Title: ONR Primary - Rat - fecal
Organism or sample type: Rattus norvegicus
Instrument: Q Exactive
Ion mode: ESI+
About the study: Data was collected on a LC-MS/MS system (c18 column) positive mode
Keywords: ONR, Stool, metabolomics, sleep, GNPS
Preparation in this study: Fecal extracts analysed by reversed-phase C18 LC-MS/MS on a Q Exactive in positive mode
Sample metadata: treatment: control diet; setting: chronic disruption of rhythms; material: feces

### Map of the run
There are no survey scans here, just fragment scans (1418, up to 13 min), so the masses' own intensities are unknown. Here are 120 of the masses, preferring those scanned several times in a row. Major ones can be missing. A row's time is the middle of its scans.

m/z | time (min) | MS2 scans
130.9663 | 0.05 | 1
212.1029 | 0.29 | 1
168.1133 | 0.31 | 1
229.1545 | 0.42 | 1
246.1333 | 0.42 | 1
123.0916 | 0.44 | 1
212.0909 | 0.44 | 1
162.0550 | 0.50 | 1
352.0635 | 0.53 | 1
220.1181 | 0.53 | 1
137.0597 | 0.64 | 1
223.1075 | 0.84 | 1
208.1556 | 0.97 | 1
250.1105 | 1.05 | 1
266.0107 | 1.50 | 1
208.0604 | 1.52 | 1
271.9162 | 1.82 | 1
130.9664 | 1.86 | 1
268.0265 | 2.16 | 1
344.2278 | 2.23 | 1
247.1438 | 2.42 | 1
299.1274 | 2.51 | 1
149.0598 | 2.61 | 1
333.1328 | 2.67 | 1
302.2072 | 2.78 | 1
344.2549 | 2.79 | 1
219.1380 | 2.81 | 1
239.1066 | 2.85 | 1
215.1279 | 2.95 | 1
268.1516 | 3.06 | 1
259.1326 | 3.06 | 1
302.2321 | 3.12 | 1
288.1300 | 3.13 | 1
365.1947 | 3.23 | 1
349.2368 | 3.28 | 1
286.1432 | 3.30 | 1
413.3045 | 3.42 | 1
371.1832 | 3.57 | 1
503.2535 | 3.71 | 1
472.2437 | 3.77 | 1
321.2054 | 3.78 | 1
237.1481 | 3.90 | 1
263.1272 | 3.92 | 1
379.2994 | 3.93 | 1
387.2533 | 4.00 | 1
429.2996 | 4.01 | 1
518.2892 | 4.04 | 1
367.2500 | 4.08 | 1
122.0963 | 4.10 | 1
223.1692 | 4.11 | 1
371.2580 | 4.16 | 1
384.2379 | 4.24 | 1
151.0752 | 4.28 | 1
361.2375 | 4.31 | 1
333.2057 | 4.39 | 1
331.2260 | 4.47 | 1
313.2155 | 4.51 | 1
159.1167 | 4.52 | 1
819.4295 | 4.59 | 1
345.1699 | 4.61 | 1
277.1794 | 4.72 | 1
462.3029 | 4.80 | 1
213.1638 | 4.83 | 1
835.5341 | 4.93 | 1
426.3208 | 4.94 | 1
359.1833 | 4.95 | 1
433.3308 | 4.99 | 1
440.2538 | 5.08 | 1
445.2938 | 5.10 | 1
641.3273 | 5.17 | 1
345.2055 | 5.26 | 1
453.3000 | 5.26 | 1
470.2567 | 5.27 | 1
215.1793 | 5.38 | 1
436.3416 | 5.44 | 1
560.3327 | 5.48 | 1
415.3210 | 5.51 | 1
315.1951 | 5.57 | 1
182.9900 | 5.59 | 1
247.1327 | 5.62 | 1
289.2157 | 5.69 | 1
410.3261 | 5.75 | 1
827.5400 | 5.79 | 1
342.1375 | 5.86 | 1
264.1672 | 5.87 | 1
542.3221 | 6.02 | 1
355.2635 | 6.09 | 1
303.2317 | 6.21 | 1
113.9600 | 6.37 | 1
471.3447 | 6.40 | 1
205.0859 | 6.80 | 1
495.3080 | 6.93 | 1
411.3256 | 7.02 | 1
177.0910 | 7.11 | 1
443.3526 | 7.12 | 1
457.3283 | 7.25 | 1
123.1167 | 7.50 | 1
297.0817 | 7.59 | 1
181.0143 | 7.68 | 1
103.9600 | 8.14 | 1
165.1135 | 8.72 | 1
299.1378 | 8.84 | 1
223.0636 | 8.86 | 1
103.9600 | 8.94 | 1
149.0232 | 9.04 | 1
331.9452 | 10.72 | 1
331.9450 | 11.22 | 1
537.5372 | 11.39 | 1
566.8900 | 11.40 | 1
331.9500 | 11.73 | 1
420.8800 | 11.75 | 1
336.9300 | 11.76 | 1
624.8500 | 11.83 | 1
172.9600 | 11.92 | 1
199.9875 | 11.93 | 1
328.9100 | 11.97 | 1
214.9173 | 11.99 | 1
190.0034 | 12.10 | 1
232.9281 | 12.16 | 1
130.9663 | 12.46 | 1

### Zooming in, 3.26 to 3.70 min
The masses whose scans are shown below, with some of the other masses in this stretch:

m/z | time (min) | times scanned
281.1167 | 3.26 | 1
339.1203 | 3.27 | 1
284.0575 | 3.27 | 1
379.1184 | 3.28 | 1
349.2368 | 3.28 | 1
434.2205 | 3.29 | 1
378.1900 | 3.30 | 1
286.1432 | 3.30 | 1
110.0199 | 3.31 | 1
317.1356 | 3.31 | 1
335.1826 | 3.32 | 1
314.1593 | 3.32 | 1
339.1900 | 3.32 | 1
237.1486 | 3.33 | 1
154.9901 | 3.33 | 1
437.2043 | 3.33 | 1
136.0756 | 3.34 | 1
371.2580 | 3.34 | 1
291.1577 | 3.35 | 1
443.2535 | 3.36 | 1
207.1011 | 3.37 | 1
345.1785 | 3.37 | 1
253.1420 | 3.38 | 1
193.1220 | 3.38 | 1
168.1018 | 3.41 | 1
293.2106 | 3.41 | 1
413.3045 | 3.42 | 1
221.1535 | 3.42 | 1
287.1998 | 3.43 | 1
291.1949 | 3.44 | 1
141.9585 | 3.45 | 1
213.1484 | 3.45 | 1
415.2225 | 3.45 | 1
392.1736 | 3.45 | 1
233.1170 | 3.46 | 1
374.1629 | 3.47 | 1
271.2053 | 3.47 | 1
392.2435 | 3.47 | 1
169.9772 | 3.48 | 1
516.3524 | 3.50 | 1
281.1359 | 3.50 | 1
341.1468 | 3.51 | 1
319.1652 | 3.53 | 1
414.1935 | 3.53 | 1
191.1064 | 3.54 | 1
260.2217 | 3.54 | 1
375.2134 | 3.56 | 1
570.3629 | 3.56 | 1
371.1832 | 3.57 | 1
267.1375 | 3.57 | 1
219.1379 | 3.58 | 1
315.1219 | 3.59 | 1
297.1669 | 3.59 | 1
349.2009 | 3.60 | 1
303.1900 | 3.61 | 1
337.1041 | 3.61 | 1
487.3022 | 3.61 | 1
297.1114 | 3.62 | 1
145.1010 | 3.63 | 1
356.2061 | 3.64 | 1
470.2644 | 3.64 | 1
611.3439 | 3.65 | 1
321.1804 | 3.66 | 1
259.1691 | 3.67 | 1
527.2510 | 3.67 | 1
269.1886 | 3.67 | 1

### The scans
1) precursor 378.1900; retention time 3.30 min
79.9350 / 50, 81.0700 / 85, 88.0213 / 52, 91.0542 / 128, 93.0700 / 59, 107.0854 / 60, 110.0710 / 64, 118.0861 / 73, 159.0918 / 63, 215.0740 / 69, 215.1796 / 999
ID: By mass alone: 159.0918 C10H11N2+, 118.0861 C5H12NO2+, 110.0710 C5H8N3+, 91.0542 C7H7+, 81.0700 C6H9+.

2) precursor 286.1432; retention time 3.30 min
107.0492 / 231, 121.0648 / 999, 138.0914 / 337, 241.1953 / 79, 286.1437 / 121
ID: Fragments: 138.0914 C8H12NO+, 121.0648 C8H9O+, 107.0492 C7H7O+. Likely 3-(4-hydroxyphenyl)-N-[2-(4-hydroxyphenyl)ethyl]propanamide, O=C(CCc1ccc(O)cc1)NCCc1ccc(O)cc1 (C17H19NO3, [M+H]+). Class: Phenols.
Structure candidates for C17H19NO3 [M+H]+, most likely first:
  3-(4-hydroxyphenyl)-N-[2-(4-hydroxyphenyl)ethyl]propanamide, O=C(CCc1ccc(O)cc1)NCCc1ccc(O)cc1 72%
  something else 28%

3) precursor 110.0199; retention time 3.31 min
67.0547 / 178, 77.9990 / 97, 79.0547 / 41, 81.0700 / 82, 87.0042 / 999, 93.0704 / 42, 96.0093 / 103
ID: Likely inorganic or metal-containing ion. A better scan would help confirm this.

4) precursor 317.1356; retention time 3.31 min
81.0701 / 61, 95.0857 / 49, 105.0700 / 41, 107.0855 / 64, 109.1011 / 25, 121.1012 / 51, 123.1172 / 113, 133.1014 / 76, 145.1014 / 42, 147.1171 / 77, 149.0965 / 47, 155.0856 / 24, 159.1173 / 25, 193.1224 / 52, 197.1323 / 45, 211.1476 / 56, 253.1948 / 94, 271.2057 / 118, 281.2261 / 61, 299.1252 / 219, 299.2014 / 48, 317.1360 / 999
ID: Mass differences fit H2O to 299.1252. Fragments: 299.1252 C16H20NaO4+, 147.1171 C11H15+, 133.1014 C10H13+, 123.1172 C9H15+. C16H22NaO5+; most likely C16H22O5 as [M+Na]+. No structure assigned.
Structure candidates for C16H22O5 [M+Na]+, most likely first:
  Tocopheronic acid, CC1=C(C)C(=O)C(CCC(C)(O)CCC(=O)O)=C(C)C1=O 12%
  something else 88%

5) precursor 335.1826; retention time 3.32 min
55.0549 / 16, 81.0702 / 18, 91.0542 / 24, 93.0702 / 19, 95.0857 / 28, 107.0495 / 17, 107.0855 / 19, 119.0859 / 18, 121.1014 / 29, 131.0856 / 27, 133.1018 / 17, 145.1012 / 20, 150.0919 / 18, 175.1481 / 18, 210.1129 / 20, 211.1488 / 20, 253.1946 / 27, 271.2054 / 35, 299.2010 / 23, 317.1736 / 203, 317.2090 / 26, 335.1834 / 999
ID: Mass differences fit H2O to 317.1736. Assigned product ions: 317.1736 C17H26NaO4+, 121.1014 C9H13+. C17H28NaO5+; most likely C17H28O5 as [M+Na]+. No structure assigned.

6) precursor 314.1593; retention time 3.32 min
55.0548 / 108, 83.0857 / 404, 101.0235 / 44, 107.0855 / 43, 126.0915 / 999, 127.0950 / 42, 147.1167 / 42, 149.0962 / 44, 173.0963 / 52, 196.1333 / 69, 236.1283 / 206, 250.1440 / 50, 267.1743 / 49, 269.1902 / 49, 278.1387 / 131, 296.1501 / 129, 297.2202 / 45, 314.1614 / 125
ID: Mass differences fit H2O to 296.1501, 2 H2O to 278.1387. The ion is C15H24NO6+. A better scan would help confirm this.

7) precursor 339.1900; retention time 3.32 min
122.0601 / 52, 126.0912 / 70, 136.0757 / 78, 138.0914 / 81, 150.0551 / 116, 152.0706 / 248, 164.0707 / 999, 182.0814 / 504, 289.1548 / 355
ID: By mass alone: 152.0706 C8H10NO2+, 138.0914 C8H12NO+, 136.0757 C8H10NO+, 126.0912 C7H12NO+, 122.0601 C7H8NO+. Candidate ion formulas, none certain: C17H27N2O5+, score 0.17.

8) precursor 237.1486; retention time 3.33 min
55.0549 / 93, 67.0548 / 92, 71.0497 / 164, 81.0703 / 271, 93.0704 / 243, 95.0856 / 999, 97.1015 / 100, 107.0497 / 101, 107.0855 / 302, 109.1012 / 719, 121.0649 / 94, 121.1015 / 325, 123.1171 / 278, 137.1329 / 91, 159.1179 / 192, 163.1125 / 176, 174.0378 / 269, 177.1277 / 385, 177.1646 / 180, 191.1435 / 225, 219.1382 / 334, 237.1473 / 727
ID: Assigned product ions: 177.1277 C12H17O+, 109.1012 C8H13+, 95.0856 C7H11+. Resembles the [M+H-H2O]+ spectrum of 2-(6-hydroxy-6-methyloctyl)-2H-furan-5-one (CCC(C)(O)CCCCCC1C=CC(=O)O1, m/z 209.1536); the precursor differs by +CO. That gives C14H21O3+. The link is tentative.

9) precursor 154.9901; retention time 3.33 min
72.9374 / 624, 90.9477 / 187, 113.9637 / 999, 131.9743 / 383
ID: Likely inorganic or metal-containing ion.

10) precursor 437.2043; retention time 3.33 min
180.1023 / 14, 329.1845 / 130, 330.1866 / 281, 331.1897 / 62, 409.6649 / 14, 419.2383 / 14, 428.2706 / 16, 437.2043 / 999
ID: The ion is C23H30N2NaO5+. Another ion of the same compound would help confirm this.

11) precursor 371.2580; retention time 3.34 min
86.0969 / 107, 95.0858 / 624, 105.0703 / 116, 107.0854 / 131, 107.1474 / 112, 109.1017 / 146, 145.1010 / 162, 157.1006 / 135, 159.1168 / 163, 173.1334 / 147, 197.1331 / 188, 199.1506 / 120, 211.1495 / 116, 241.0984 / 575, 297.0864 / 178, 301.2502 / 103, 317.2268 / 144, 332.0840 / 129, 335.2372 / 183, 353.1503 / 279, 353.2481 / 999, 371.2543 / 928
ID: Mass differences fit H2O to 353.2481, 2 H2O to 335.2372, 3 H2O to 317.2268. By mass alone: 159.1168 C12H15+, 145.1010 C11H13+, 109.1017 C8H13+, 107.0854 C8H11+, 95.0858 C7H11+.

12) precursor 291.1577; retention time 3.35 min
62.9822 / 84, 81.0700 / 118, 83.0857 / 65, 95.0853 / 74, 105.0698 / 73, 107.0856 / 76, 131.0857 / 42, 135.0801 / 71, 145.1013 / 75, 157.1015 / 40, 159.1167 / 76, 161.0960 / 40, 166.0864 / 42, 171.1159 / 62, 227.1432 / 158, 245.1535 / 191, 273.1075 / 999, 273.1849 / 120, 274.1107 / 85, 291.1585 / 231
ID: Mass differences fit CH2O2 to 245.1535, CH2O2 + H2O to 227.1432. Peaks explained: 245.1535 C16H21O2+, 227.1432 C16H19O+. Best ion formula, uncertain: C17H23O4+.

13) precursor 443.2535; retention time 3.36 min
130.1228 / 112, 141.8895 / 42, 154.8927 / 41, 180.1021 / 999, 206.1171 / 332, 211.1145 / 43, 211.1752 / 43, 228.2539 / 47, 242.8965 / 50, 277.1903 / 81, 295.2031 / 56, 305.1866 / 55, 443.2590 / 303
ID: Assigned product ions: 206.1171 C12H16NO2+, 180.1021 C10H14NO2+. Best ion formula, uncertain: C25H35N2O5+.
Structure candidates for C25H34N2O5 [M+H]+, most likely first:
  COc1cc2c(cc1N)OC(C)(C)C(O)(CCc1ccccc1)C2(OC(N)=O)C(C)(C)C 13%
  something else 87%

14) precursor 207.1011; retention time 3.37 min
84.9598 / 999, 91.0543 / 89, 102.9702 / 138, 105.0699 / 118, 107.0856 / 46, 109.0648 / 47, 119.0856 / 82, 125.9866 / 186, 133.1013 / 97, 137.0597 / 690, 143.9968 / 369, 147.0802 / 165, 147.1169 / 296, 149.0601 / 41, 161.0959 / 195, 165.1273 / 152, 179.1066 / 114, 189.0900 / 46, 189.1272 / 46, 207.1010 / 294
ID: Mass differences fit CO to 179.1066, CH2O2 to 161.0959, C2H4O2 to 147.0802. The ion is C12H15O3+. Another ion of the same compound would help confirm this.

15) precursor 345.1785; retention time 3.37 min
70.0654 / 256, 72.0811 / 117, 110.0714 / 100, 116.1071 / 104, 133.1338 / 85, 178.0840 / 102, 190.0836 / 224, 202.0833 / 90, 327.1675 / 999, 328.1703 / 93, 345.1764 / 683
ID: Mass differences fit H2O to 327.1675. By mass alone: 133.1338 C6H17N2O+, 116.1071 C6H14NO+, 110.0714 C5H8N3+, 72.0811 C4H10N+, 70.0654 C4H8N+. Often a marker: 70.0654 (proline immonium); isomers are possible.

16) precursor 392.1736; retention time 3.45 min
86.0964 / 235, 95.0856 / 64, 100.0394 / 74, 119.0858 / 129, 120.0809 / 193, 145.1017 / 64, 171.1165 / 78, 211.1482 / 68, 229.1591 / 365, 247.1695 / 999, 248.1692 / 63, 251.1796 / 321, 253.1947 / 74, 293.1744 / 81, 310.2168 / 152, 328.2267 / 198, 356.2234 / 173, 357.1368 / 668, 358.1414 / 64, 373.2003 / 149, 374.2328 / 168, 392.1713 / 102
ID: Mass differences fit H2O + NH3 to 357.1368. Best ion formula, uncertain: C17H30NO7S+. Another ion of the same compound would help confirm this.

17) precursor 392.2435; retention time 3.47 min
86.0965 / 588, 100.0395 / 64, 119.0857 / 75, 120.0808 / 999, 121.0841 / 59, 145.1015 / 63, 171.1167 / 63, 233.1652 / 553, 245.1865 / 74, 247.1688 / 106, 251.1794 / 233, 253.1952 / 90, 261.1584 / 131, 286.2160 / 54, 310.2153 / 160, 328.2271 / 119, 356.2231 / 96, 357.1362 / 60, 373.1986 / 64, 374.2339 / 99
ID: Mass differences fit CH2O2 + H2O to 328.2271. C22H34NO5+; most likely C22H33NO5 as [M+H]+. No structure assigned. A better scan would help confirm this.

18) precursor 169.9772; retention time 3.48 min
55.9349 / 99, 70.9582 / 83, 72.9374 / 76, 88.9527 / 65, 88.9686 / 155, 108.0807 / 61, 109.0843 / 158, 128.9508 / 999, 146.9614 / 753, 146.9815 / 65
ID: Likely inorganic or metal-containing ion.

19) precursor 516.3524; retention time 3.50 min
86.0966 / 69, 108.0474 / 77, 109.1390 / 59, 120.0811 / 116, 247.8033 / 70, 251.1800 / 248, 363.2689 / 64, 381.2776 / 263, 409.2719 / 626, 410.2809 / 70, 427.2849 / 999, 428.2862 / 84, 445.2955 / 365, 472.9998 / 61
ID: Fragment formulas: 445.2955 C27H41O5+, 427.2849 C27H39O4+, 381.2776 C26H37O2+, 251.1800 C19H23+. C27H50NO8+; most likely C27H46O8 as [M+NH4]+. No structure assigned. Class: Steroids and steroid derivatives.

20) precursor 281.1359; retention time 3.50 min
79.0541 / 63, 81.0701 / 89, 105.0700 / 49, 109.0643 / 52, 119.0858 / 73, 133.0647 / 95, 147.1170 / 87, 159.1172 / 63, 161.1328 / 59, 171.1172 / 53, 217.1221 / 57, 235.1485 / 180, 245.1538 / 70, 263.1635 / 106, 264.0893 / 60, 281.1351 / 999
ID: Best ion formula, uncertain: C13H22NaO5+. Another ion of the same compound would help confirm this.

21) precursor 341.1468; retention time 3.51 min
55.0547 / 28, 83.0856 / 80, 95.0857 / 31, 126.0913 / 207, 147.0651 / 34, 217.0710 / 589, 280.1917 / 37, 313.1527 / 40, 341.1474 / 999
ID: Best ion formula, uncertain: C17H22N2NaO4+. A better scan would help confirm this.

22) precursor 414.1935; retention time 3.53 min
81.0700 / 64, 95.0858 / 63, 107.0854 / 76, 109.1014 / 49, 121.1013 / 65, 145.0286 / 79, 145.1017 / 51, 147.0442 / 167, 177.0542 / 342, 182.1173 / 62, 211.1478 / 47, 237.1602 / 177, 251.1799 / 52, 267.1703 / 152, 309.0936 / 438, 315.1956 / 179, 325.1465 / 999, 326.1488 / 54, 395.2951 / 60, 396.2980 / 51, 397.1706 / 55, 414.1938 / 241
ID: C20H32NO6S+; most likely C20H28O6S as [M+NH4]+. No structure assigned. A better scan would help confirm this.

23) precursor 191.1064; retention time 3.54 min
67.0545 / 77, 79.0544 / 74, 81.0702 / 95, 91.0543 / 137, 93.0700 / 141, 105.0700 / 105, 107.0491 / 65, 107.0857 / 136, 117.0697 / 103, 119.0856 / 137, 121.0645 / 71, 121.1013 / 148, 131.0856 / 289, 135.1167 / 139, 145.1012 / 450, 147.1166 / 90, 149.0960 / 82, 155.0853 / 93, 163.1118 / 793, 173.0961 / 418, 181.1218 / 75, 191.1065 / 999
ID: Assigned product ions: 173.0961 C12H13O+, 163.1118 C11H15O+, 145.1012 C11H13+. The ion is C12H15O2+.
Structure candidates, most likely first:
  CCC=Cc1oc(O)c2c1CCC=C2 as [M+H]+ 9%
  O=C1CC2CCC(=O)C2CC=CCCO1 as [M+H-H2O]+ 5%
  O=C(O)CCCCCCC1=CC=CC1=O as [M+H-H2O]+ (in silico) 4%
  something else 82%

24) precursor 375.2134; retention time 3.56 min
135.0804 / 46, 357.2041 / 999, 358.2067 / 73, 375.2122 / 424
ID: Mass differences fit H2O to 357.2041. Peaks explained: 357.2041 C20H30NaO4+, 135.0804 C9H11O+. [M+Na]+ of C20H32O5; a weak lead is Prostaglandin E2, CCCCCC(O)C=CC1C(O)CC(=O)C1CC=CCCCC(=O)O or something close to it.
Structure candidates for C20H32O5 [M+Na]+, most likely first:
  Prostaglandin E2, CCCCCC(O)C=CC1C(O)CC(=O)C1CC=CCCCC(=O)O 34%
  PGI2, CCCCCC(O)C=CC1C(O)CC2OC(=CCCCC(=O)O)CC21 34%
  Prostaglandin H2, CCCCCC(O)C=CC1C2CC(OO2)C1CC=CCCCC(=O)O 7%
  something else 25%

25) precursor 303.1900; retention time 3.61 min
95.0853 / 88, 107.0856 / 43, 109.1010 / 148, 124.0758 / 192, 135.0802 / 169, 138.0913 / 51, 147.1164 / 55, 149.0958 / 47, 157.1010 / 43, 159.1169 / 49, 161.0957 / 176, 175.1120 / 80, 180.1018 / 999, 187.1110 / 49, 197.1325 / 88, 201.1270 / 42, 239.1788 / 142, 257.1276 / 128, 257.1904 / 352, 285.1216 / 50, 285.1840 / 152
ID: By mass alone: 147.1164 C11H15+, 138.0913 C8H12NO+, 124.0758 C7H10NO+, 109.1010 C8H13+, 95.0853 C7H11+.

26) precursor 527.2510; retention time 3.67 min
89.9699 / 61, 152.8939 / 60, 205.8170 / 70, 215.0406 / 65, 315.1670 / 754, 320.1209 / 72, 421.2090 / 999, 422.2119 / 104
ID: C30H36N2NaO5+; most likely C30H36N2O5 as [M+Na]+. No structure assigned. Another ion of the same compound would help confirm this.

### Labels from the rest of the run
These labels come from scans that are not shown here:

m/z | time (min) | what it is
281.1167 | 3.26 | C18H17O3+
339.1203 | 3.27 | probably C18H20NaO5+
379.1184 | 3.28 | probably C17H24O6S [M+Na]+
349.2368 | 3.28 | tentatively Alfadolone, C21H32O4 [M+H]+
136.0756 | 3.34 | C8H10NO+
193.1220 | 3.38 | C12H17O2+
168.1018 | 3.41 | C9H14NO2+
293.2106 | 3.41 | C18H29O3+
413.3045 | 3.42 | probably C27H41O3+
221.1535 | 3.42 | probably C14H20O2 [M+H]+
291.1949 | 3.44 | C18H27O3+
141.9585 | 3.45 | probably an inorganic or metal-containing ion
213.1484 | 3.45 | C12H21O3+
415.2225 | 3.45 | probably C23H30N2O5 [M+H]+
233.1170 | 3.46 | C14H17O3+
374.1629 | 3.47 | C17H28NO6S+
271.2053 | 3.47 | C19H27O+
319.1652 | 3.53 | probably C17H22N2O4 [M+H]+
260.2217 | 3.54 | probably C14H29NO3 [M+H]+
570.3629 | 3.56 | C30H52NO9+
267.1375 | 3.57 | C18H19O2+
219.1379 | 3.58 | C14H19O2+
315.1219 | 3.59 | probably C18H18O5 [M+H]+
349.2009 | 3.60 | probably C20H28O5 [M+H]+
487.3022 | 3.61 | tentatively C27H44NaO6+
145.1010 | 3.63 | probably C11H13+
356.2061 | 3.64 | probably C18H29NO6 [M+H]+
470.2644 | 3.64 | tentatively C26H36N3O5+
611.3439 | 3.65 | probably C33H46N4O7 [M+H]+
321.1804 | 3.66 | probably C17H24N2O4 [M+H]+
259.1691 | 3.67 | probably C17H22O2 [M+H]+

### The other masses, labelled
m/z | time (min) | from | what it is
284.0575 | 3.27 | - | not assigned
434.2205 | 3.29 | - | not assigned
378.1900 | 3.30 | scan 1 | not assigned
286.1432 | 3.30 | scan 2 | likely 3-(4-hydroxyphenyl)-N-[2-(4-hydroxyphenyl)ethyl]propanamide, C17H19NO3 [M+H]+
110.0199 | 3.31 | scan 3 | probably an inorganic or metal-containing ion
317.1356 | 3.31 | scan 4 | probably C16H22O5 [M+Na]+
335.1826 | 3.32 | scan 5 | probably C17H28O5 [M+Na]+
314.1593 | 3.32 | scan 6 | probably C15H24NO6+
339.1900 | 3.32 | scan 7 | not assigned
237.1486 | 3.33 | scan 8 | C14H21O3+
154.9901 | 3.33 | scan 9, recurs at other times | probably an inorganic or metal-containing ion (perhaps background, or a peak's tail)
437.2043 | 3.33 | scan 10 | probably C23H30N2NaO5+
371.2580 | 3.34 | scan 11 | not assigned
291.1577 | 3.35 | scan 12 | tentatively C17H23O4+
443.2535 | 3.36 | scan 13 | tentatively C25H35N2O5+
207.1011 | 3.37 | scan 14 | probably C12H15O3+
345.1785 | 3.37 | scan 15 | not assigned
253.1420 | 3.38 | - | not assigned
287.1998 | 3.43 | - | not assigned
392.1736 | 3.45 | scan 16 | tentatively C17H30NO7S+
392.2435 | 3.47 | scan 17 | probably C22H33NO5 [M+H]+
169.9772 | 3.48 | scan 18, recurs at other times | probably an inorganic or metal-containing ion (perhaps background, or a peak's tail)
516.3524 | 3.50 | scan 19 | probably C27H46O8 [M+NH4]+
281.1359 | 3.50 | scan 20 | tentatively C13H22NaO5+
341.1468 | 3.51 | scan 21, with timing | probably [M+Na]+ of the molecule that gives 319.1652 (C17H22N2O4)
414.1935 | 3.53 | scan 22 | probably C20H28O6S [M+NH4]+
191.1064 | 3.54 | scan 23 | C12H15O2+
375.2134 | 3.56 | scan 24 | tentatively Prostaglandin E2 or an isomer, C20H32O5 [M+Na]+
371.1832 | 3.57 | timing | probably [M+Na]+ of the molecule that gives 349.2009 (C20H28O5)
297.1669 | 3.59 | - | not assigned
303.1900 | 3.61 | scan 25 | not assigned
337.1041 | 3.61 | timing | probably [M+Na]+ of the molecule that gives 315.1219 (C18H18O5)
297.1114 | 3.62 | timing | probably [M+H-H2O]+ of the molecule that gives 315.1219 (C18H18O5)
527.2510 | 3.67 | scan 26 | probably C30H36N2O5 [M+Na]+
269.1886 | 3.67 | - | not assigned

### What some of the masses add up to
- At 3.53 min, 2 masses probably come from one molecule, C17H22N2O4: 319.1652 [M+H]+ and 341.1468 [M+Na]+.
- At 3.59 min, 3 masses probably come from one molecule, C18H18O5: 315.1219 [M+H]+, 337.1041 [M+Na]+ and 297.1114 [M+H-H2O]+.
- At 3.60 min, 2 masses probably come from one molecule, C20H28O5: 349.2009 [M+H]+ and 371.1832 [M+Na]+.